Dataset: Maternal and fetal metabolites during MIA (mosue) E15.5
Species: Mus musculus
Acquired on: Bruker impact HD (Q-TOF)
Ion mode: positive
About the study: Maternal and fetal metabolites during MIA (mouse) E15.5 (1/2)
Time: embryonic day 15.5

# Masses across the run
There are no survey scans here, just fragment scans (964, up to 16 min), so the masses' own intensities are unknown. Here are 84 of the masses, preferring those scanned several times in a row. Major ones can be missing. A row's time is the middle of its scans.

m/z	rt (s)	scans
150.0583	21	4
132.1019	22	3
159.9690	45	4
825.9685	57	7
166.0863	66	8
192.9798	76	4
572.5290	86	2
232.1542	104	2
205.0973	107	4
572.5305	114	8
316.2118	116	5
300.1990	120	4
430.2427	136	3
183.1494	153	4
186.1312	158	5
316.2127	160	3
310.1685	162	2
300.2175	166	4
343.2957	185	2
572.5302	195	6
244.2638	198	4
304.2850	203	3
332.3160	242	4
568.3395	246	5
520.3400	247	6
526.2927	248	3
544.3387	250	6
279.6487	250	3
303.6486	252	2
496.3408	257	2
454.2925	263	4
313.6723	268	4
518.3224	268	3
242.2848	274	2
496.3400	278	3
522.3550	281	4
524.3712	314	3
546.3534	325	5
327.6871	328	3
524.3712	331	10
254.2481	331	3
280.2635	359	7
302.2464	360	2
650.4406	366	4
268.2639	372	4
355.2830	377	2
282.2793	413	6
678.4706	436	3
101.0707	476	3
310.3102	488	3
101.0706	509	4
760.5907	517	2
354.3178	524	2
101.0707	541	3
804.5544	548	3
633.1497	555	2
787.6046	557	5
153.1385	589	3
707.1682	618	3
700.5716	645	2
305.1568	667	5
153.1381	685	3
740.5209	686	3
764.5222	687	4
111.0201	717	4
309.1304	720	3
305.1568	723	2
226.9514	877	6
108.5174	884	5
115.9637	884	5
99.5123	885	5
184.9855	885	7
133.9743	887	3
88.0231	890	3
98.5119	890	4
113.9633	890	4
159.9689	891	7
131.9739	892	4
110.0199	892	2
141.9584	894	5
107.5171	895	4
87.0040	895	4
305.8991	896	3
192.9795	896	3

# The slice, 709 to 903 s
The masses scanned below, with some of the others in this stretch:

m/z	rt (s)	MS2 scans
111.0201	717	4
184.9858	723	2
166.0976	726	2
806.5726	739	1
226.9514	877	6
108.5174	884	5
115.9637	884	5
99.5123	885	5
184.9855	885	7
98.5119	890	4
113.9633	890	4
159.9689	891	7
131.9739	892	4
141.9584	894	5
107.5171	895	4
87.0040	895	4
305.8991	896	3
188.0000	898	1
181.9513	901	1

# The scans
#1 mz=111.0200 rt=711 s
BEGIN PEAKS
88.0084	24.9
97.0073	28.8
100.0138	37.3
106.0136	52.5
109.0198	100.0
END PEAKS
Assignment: Best ion formula, uncertain: C2H8O3P+. This scan alone may not settle the call. Some main peaks are unassigned, so the spectrum may be mixed.

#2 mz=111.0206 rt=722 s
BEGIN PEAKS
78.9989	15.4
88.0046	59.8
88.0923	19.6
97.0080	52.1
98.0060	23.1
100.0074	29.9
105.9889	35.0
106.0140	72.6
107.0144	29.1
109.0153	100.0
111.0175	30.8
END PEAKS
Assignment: Best ion formula, uncertain: C2H8O3P+. This scan alone may not settle the call.

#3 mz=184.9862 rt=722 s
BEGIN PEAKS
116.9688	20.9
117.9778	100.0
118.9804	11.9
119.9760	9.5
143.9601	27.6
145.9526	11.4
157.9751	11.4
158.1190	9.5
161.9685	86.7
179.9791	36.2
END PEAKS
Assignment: Reads as inorganic or metal-containing ion. (p = 0.80)

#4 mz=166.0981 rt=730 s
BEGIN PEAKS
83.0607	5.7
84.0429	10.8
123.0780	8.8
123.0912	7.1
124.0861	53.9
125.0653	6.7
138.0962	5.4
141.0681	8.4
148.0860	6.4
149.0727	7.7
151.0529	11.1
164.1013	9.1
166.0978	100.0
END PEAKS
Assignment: Ion C8H12N3O+, likely [M+H]+ of C8H11N3O; structure open. (p = 0.94).
Peaks:
  83.0607 C4H7N2+ (C4H5NO lost)
  84.0429 C4H6NO+ (C4H6N2 lost)
  123.0780 C6H9N3+•
  123.0912 C7H11N2+ (HNCO lost)
  124.0861 C6H10N3+ (C2H2O lost)
  148.0860 C8H10N3+ (H2O lost)
  166.0978 C8H12N3O+ (precursor)
Ranked candidates for C8H11N3O [M+H]+:
  7% CC(=O)Nc1cnc(C)nc1C (in silico)
  7% N-(2,5-dimethylpyrimidin-4-yl)acetamide, CC(=O)Nc1nc(C)ncc1C (in silico)
  6% N-(4,6-dimethylpyrimidin-2-yl)acetamide, CC(=O)Nc1nc(C)cc(C)n1
  6% 1-(4,6-dimethyl-1,3,5-triazin-2-yl)propan-2-one, CC(=O)Cc1nc(C)nc(C)n1
  3% N-(2,6-dimethylpyrimidin-4-yl)acetamide, CC(=O)Nc1cc(C)nc(C)n1 (in silico)
  71% something else

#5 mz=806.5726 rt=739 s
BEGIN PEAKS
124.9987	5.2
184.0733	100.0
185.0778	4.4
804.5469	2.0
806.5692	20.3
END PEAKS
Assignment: Level 3: PC 38:6 | C46H80NO8P | [M+H]+.
Peaks:
  124.9987 C2H6O4P+
  184.0733 C5H15NO4P+
  806.5692 C46H81NO8P+ (precursor)

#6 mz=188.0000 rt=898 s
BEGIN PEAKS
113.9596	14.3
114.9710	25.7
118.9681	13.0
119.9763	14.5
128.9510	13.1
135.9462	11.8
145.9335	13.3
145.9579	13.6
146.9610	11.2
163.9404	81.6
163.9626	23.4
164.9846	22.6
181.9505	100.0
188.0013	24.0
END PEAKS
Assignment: Reads as inorganic or metal-containing ion. (p = 0.80)

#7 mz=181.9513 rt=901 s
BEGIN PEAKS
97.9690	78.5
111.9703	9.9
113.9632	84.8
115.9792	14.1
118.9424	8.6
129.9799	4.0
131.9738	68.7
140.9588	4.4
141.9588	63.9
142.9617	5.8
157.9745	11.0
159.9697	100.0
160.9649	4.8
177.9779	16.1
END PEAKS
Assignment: Reads as inorganic or metal-containing ion. (p = 0.80)

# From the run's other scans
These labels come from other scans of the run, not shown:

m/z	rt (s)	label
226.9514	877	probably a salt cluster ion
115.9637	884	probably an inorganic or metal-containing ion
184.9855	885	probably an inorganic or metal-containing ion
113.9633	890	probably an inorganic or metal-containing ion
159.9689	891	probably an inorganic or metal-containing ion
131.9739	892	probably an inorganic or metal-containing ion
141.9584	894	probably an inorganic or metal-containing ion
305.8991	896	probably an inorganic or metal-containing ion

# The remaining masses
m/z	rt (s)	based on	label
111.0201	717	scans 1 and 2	tentatively C2H8O3P+ (the spectrum may be mixed)
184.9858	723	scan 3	probably an inorganic or metal-containing ion
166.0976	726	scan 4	probably C8H11N3O [M+H]+
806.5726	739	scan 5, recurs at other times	PC 38:6, C46H80NO8P [M+H]+ (perhaps background, or a peak's tail)
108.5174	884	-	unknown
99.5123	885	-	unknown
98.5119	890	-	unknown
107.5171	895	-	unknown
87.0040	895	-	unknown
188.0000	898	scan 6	probably an inorganic or metal-containing ion
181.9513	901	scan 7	probably an inorganic or metal-containing ion